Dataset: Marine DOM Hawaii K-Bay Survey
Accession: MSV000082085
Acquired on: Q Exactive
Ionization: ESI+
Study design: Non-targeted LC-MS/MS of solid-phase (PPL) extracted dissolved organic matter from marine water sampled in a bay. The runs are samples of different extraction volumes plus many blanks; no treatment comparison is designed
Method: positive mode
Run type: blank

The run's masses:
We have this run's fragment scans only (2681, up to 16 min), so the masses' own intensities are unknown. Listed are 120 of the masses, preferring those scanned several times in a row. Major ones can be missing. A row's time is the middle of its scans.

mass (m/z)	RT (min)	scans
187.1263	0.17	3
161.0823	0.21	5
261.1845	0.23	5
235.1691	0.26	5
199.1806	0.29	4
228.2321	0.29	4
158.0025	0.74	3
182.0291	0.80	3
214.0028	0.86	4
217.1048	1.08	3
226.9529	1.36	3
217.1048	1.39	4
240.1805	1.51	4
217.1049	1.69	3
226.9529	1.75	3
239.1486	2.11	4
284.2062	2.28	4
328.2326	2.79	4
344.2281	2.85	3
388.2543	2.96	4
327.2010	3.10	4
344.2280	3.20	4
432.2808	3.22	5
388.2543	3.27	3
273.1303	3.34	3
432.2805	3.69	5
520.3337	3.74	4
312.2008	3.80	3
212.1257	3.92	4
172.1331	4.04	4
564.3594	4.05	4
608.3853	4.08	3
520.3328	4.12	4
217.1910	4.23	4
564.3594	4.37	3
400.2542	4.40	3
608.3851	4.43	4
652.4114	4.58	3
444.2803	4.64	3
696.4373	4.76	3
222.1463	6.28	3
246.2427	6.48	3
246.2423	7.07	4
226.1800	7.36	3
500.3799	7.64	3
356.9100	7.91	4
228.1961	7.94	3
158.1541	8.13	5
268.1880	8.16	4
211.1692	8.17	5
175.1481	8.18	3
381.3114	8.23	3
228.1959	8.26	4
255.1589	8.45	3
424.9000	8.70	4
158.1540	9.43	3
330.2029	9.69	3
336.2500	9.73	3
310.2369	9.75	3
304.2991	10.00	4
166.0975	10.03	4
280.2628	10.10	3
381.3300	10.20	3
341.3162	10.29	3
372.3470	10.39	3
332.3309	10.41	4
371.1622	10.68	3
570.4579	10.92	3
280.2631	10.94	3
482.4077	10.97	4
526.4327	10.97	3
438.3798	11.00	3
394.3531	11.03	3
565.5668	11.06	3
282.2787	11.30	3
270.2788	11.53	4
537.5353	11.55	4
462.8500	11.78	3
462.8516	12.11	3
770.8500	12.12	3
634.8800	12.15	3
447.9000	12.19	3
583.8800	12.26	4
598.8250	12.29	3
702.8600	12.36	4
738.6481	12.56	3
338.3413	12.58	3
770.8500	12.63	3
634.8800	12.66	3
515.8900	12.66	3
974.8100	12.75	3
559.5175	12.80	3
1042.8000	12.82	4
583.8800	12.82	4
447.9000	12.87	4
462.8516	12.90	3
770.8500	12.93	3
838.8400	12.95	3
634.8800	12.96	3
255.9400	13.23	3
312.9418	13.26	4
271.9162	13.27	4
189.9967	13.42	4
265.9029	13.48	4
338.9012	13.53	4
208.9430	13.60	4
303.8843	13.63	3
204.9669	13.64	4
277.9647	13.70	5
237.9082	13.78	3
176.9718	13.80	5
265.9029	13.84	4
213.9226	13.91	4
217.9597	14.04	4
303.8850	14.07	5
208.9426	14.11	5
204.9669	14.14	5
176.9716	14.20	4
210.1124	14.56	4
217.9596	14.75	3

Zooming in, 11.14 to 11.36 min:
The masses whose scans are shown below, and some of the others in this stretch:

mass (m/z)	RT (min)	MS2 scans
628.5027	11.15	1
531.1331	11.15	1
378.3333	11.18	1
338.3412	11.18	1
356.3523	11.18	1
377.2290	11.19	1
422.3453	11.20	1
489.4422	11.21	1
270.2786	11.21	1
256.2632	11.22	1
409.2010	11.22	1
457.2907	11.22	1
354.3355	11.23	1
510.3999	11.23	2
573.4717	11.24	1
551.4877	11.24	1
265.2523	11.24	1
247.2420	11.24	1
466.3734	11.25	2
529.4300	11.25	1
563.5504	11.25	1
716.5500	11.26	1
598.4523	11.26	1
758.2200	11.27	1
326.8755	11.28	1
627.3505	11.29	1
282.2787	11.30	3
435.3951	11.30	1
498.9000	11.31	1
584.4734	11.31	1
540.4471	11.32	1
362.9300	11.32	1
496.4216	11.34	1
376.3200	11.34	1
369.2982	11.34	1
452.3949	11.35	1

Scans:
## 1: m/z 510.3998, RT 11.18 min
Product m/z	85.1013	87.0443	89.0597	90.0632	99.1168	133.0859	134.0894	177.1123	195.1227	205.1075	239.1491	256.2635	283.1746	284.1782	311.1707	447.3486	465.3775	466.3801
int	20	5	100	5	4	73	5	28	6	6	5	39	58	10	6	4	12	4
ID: The ion is C26H56NO8+.
Peaks:
85.1013 C6H13+
87.0443 C4H7O2+
89.0597 C4H9O2+
133.0859 C6H13O3+
177.1123 C8H17O4+
195.1227 C8H19O5+
205.1075 C9H17O5+
239.1491 C10H23O6+
256.2635 C16H34NO+
283.1746 C12H27O7+
311.1707 C13H27O8+ (C13H29N lost)
465.3775 C25H53O7+ (CH3NO lost)

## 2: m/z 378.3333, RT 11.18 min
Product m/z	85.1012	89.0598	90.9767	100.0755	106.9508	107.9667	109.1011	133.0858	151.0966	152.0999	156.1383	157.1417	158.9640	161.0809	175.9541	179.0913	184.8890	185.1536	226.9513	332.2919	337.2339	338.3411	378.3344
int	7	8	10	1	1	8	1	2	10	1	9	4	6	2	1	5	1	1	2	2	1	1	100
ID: Likely formula C22H45NO2 ([M+Na]+, ion C22H45NNaO2+). Another ion of the same compound would help confirm this.
Peaks:
85.1012 C6H13+
100.0755 C5H10NO+
109.1011 C8H13+
156.1383 C9H18NO+
185.1536 C11H21O2+ (C11H24NNa lost)
332.2919 C20H39NNaO+ (C2H6O lost)
338.3411 C22H44NO+ (HNaO lost)
378.3344 C22H45NNaO2+ (precursor)

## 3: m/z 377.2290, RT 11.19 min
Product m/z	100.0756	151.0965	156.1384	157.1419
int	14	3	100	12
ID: Fragments with one fitting formula: 156.1384 C9H18NO+, 100.0756 C5H10NO+. Formula candidates: C17H33N2O7+, score 0.15. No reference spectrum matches.

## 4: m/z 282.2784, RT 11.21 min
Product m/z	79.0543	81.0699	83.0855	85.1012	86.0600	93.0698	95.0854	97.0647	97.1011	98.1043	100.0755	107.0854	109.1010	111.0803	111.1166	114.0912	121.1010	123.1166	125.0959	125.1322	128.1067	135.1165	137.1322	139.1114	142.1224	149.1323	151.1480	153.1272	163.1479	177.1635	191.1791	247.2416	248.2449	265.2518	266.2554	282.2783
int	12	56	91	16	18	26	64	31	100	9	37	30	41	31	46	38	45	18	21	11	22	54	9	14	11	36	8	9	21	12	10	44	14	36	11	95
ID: Lipid FA 18:1 amide (C18H35NO, [M+H]+), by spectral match. Double-bond position and branching are not determined. Compound class: fatty acid amide.
Peaks:
79.0543 C6H7+
81.0699 C6H9+
83.0855 C6H11+ (C12H25NO lost)
85.1012 C6H13+ (C12H23NO lost)
86.0600 C4H8NO+ (C14H28 lost)
93.0698 C7H9+
95.0854 C7H11+ (C11H25NO lost)
97.1011 C7H13+ (C11H23NO lost)
100.0755 C5H10NO+ (C13H26 lost)
107.0854 C8H11+
109.1010 C8H13+ (C10H23NO lost)
111.1166 C8H15+ (C10H21NO lost)
114.0912 C6H12NO+ (C12H24 lost)
121.1010 C9H13+
123.1166 C9H15+ (C9H21NO lost)
125.0959 C8H13O+ (C10H23N lost)
128.1067 C7H14NO+ (C11H22 lost)
135.1165 C10H15+
137.1322 C10H17+ (C8H19NO lost)
139.1114 C9H15O+ (C9H21N lost)
142.1224 C8H16NO+ (C10H20 lost)
149.1323 C11H17+
151.1480 C11H19+ (C7H17NO lost)
153.1272 C10H17O+ (C8H19N lost)
247.2416 C18H31+ (H2O + NH3 lost)
265.2518 C18H33O+ (NH3 lost)
282.2783 C18H36NO+ (precursor)

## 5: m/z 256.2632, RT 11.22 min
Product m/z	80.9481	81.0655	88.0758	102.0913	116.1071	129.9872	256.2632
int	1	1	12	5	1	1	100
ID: [M+H]+ of C16H33NO; probably Palmitamide, CCCCCCCCCCCCCCCC(N)=O or a near isomer. Likely class: Fatty Acyls.
Peaks:
88.0758 C4H10NO+ (C12H24 lost)
102.0913 C5H12NO+ (C11H22 lost)
116.1071 C6H14NO+ (C10H20 lost)
256.2632 C16H34NO+ (precursor)

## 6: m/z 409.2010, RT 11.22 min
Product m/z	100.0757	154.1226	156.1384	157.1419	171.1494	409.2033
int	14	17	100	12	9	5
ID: Likely formula C18H36N2O2S3 ([M+H]+, ion C18H37N2O2S3+). A better scan would help confirm this.
Ranked candidates for C18H36N2O2S3 [M+H]+:
0.10 CCCCN(CCCC)C(=S)OSOC(=S)N(CCCC)CCCC (in silico)
0.90 other
Peaks:
100.0757 C5H10NO+
154.1226 C9H16NO+
156.1384 C9H18NO+
171.1494 C9H19N2O+
409.2033 C18H37N2O2S3+ (precursor)

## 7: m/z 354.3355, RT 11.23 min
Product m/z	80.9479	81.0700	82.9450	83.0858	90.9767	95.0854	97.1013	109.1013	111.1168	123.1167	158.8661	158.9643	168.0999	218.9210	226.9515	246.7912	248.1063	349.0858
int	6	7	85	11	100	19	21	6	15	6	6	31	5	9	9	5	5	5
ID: Tentative composition C22H44NO2+. Much of the strong signal is not assigned to this ion.

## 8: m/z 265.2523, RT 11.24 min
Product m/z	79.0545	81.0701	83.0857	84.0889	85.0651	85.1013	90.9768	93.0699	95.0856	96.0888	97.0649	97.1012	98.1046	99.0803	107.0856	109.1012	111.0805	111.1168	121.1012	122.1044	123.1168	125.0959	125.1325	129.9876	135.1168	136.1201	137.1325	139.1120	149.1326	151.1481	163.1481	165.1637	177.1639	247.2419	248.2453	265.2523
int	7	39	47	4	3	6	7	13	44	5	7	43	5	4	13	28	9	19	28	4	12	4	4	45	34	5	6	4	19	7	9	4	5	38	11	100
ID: Comes out with scan 4, and the two masses fit one molecule, C18H35NO, as [M+H]+ there and [M+H-NH3]+ here. So this ion is probably C18H33O+.
Peaks:
79.0545 C6H7+ (C12H26O lost)
81.0701 C6H9+ (C12H24O lost)
83.0857 C6H11+ (C12H22O lost)
85.0651 C5H9O+ (C13H24 lost)
85.1013 C6H13+ (C12H20O lost)
93.0699 C7H9+ (C11H24O lost)
95.0856 C7H11+ (C11H22O lost)
97.0649 C6H9O+ (C12H24 lost)
97.1012 C7H13+ (C11H20O lost)
99.0803 C6H11O+ (C12H22 lost)
107.0856 C8H11+ (C10H22O lost)
109.1012 C8H13+ (C10H20O lost)
111.0805 C7H11O+ (C11H22 lost)
111.1168 C8H15+ (C10H18O lost)
121.1012 C9H13+ (C9H20O lost)
123.1168 C9H15+ (C9H18O lost)
125.0959 C8H13O+ (C10H20 lost)
125.1325 C9H17+ (C9H16O lost)
135.1168 C10H15+ (C8H18O lost)
137.1325 C10H17+ (C8H16O lost)
139.1120 C9H15O+ (C9H18 lost)
149.1326 C11H17+ (C7H16O lost)
151.1481 C11H19+ (C7H14O lost)
163.1481 C12H19+ (C6H14O lost)
165.1637 C12H21+ (C6H12O lost)
177.1639 C13H21+ (C5H12O lost)
247.2419 C18H31+ (H2O lost)
265.2523 C18H33O+ (precursor)

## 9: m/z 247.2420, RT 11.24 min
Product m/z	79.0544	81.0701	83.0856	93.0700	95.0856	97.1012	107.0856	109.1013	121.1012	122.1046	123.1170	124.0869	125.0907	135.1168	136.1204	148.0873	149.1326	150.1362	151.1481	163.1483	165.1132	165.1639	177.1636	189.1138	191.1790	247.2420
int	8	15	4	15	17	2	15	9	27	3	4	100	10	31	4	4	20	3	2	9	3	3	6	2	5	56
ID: The ion is C18H31+. Possibly formed in the source.
Peaks:
79.0544 C6H7+ (C12H24 lost)
81.0701 C6H9+ (C12H22 lost)
93.0700 C7H9+ (C11H22 lost)
95.0856 C7H11+ (C11H20 lost)
107.0856 C8H11+ (C10H20 lost)
109.1013 C8H13+ (C10H18 lost)
121.1012 C9H13+ (C9H18 lost)
135.1168 C10H15+ (C8H16 lost)
149.1326 C11H17+ (C7H14 lost)
163.1483 C12H19+ (C6H12 lost)
177.1636 C13H21+ (C5H10 lost)
191.1790 C14H23+ (C4H8 lost)
247.2420 C18H31+ (precursor)

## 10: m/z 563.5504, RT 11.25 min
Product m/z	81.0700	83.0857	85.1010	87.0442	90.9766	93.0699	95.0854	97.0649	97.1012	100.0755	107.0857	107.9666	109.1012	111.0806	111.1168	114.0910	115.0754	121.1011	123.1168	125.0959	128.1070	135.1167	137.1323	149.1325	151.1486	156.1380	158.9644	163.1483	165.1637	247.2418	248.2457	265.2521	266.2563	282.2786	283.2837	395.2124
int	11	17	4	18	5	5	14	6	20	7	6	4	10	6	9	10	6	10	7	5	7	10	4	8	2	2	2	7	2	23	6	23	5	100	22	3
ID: Appears at about the same time as scan 4, and together they fit one molecule, C18H35NO, as [M+H]+ there and [2M+H]+ here. So this ion is probably C36H71N2O2+.
Peaks:
81.0700 C6H9+
83.0857 C6H11+
87.0442 C4H7O2+
93.0699 C7H9+
95.0854 C7H11+
97.0649 C6H9O+
97.1012 C7H13+
100.0755 C5H10NO+
107.0857 C8H11+
109.1012 C8H13+
111.0806 C7H11O+
111.1168 C8H15+
114.0910 C6H12NO+
115.0754 C6H11O2+
121.1011 C9H13+
123.1168 C9H15+
125.0959 C8H13O+
128.1070 C7H14NO+
135.1167 C10H15+
137.1323 C10H17+
149.1325 C11H17+
163.1483 C12H19+
247.2418 C18H31+
265.2521 C18H33O+
282.2786 C18H36NO+

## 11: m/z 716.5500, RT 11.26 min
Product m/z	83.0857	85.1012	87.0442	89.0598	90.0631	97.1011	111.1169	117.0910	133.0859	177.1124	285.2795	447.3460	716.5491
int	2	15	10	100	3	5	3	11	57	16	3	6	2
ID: [M+NH4]+ of C36H74O12; a weak lead is CCCCCCCCCCCCCCOCCOCCOCCOCCOCCOCCOCCOCCOCCOCCOCCO or something close to it. Likely class: Organooxygen compounds.
Peaks:
85.1012 C6H13+
87.0442 C4H7O2+
89.0598 C4H9O2+
97.1011 C7H13+
117.0910 C6H13O2+
133.0859 C6H13O3+
177.1124 C8H17O4+
716.5491 C36H78NO12+ (precursor)

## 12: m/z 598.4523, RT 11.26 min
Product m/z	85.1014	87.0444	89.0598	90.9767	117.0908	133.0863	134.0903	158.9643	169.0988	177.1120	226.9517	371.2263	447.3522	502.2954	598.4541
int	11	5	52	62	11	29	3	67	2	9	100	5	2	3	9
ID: Likely formula C30H60O10 ([M+NH4]+, ion C30H64NO10+). Much of the strong signal is not assigned to this ion.

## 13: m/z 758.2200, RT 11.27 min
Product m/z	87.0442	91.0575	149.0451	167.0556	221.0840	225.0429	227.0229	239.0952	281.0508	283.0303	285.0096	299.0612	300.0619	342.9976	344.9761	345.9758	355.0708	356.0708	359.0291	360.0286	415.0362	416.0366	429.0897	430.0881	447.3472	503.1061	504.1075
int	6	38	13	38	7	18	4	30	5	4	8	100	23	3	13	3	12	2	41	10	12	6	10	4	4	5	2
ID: Reads as siloxane background ion.

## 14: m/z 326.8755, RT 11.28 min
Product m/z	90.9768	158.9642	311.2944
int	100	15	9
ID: Likely salt cluster ion: C2H6O6Cl2Na4K+.

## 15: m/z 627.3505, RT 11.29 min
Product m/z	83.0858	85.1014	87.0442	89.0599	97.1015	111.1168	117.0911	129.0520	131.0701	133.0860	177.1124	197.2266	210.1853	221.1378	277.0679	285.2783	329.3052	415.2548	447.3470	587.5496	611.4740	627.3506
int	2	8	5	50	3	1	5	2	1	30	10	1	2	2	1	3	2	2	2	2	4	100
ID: Fragments with one fitting formula: 133.0860 C6H13O3+, 117.0911 C6H13O2+, 97.1015 C7H13+, 89.0599 C4H9O2+, 87.0442 C4H7O2+, 85.1014 C6H13+. Formula candidates: C34H52NaO9+, score 0.19. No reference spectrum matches.

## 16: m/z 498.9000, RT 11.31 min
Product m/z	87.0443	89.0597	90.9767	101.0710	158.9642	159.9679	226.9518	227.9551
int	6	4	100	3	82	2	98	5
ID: Reads as salt cluster ion.

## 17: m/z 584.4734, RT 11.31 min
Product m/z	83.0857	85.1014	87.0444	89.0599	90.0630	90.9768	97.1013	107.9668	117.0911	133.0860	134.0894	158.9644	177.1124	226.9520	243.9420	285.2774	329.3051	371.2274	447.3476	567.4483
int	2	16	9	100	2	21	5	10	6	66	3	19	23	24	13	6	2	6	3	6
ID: [M+NH4]+ of C30H62O9; a weak lead is CCCCCCCCCCCCCCOCCOCCOCCOCCOCCOCCOCCOCCO or something close to it.
Peaks:
85.1014 C6H13+
87.0444 C4H7O2+
89.0599 C4H9O2+
97.1013 C7H13+
117.0911 C6H13O2+
133.0860 C6H13O3+
177.1124 C8H17O4+
371.2274 C16H35O9+
567.4483 C30H63O9+ (NH3 lost)

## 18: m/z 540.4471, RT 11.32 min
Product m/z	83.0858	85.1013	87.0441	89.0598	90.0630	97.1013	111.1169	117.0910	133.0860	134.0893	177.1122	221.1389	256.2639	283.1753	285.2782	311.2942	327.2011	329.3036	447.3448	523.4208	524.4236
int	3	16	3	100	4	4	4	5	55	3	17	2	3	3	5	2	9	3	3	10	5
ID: [M+NH4]+ of C28H58O8; a weak lead is CCCCCCCCCCCCCCOCCOCCOCCOCCOCCOCCOCCO or something close to it. Likely class: Organooxygen compounds.
Peaks:
85.1013 C6H13+
97.1013 C7H13+
117.0910 C6H13O2+
285.2782 C18H37O2+
327.2011 C14H31O8+
523.4208 C28H59O8+ (NH3 lost)

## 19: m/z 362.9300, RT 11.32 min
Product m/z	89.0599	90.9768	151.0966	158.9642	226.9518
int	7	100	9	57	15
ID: Reads as salt cluster ion.

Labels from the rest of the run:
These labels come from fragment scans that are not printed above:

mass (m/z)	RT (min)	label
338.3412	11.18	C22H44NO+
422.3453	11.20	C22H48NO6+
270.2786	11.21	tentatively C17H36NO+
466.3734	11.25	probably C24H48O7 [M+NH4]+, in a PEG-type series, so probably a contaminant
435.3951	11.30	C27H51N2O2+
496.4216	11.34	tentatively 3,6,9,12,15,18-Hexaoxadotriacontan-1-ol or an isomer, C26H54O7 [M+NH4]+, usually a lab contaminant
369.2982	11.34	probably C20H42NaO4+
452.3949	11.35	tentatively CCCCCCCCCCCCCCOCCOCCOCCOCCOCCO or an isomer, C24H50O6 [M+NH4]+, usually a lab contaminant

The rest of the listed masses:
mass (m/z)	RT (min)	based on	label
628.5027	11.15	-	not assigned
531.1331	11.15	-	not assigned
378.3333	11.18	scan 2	probably C22H45NO2 [M+Na]+
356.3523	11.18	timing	probably [M+H]+ of the molecule that gives 378.3333 (C22H45NO2)
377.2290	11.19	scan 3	not assigned
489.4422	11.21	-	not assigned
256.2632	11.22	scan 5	likely Palmitamide or an isomer, C16H33NO [M+H]+, usually a lab contaminant
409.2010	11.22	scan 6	probably C18H36N2O2S3 [M+H]+
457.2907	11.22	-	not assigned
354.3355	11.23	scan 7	tentatively C22H44NO2+ (the spectrum may be mixed)
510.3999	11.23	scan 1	C26H56NO8+, in a PEG-type series, so probably a contaminant
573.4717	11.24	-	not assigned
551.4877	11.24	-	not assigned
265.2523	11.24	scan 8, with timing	probably [M+H-NH3]+ of the molecule that gives 282.2787 (putatively FA 18:1 amide), usually a lab contaminant
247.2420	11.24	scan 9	C18H31+
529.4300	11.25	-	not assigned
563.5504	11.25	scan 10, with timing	probably [2M+H]+ of the molecule that gives 282.2787 (putatively FA 18:1 amide), usually a lab contaminant
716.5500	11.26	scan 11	tentatively CCCCCCCCCCCCCCOCCOCCOCCOCCOCCOCCOCCOCCOCCOCCOCCO or an isomer, C36H74O12 [M+NH4]+, usually a lab contaminant
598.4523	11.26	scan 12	probably C30H60O10 [M+NH4]+ (the spectrum may be mixed), in a PEG-type series, so probably a contaminant
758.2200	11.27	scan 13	probably a siloxane background ion
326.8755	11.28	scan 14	probably a salt cluster ion
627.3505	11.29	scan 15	not assigned
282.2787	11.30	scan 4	putatively FA 18:1 amide, C18H35NO [M+H]+, usually a lab contaminant
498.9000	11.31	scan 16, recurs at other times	probably a salt cluster ion (perhaps background, or a peak's tail)
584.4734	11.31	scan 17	tentatively CCCCCCCCCCCCCCOCCOCCOCCOCCOCCOCCOCCOCCO or an isomer, C30H62O9 [M+NH4]+, usually a lab contaminant
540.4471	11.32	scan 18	tentatively CCCCCCCCCCCCCCOCCOCCOCCOCCOCCOCCOCCO or an isomer, C28H58O8 [M+NH4]+, usually a lab contaminant
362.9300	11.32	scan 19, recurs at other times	probably a salt cluster ion (perhaps background, or a peak's tail)
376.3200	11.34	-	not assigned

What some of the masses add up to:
- At 11.18 min, 2 masses probably come from one molecule, C22H45NO2: 378.3333 [M+Na]+ and 356.3523 [M+H]+.
- At 11.30 min, 3 masses probably come from one molecule, putatively FA 18:1 amide (C18H35NO), usually a lab contaminant: 282.2787 [M+H]+, 563.5504 [2M+H]+ and 265.2523 [M+H-NH3]+.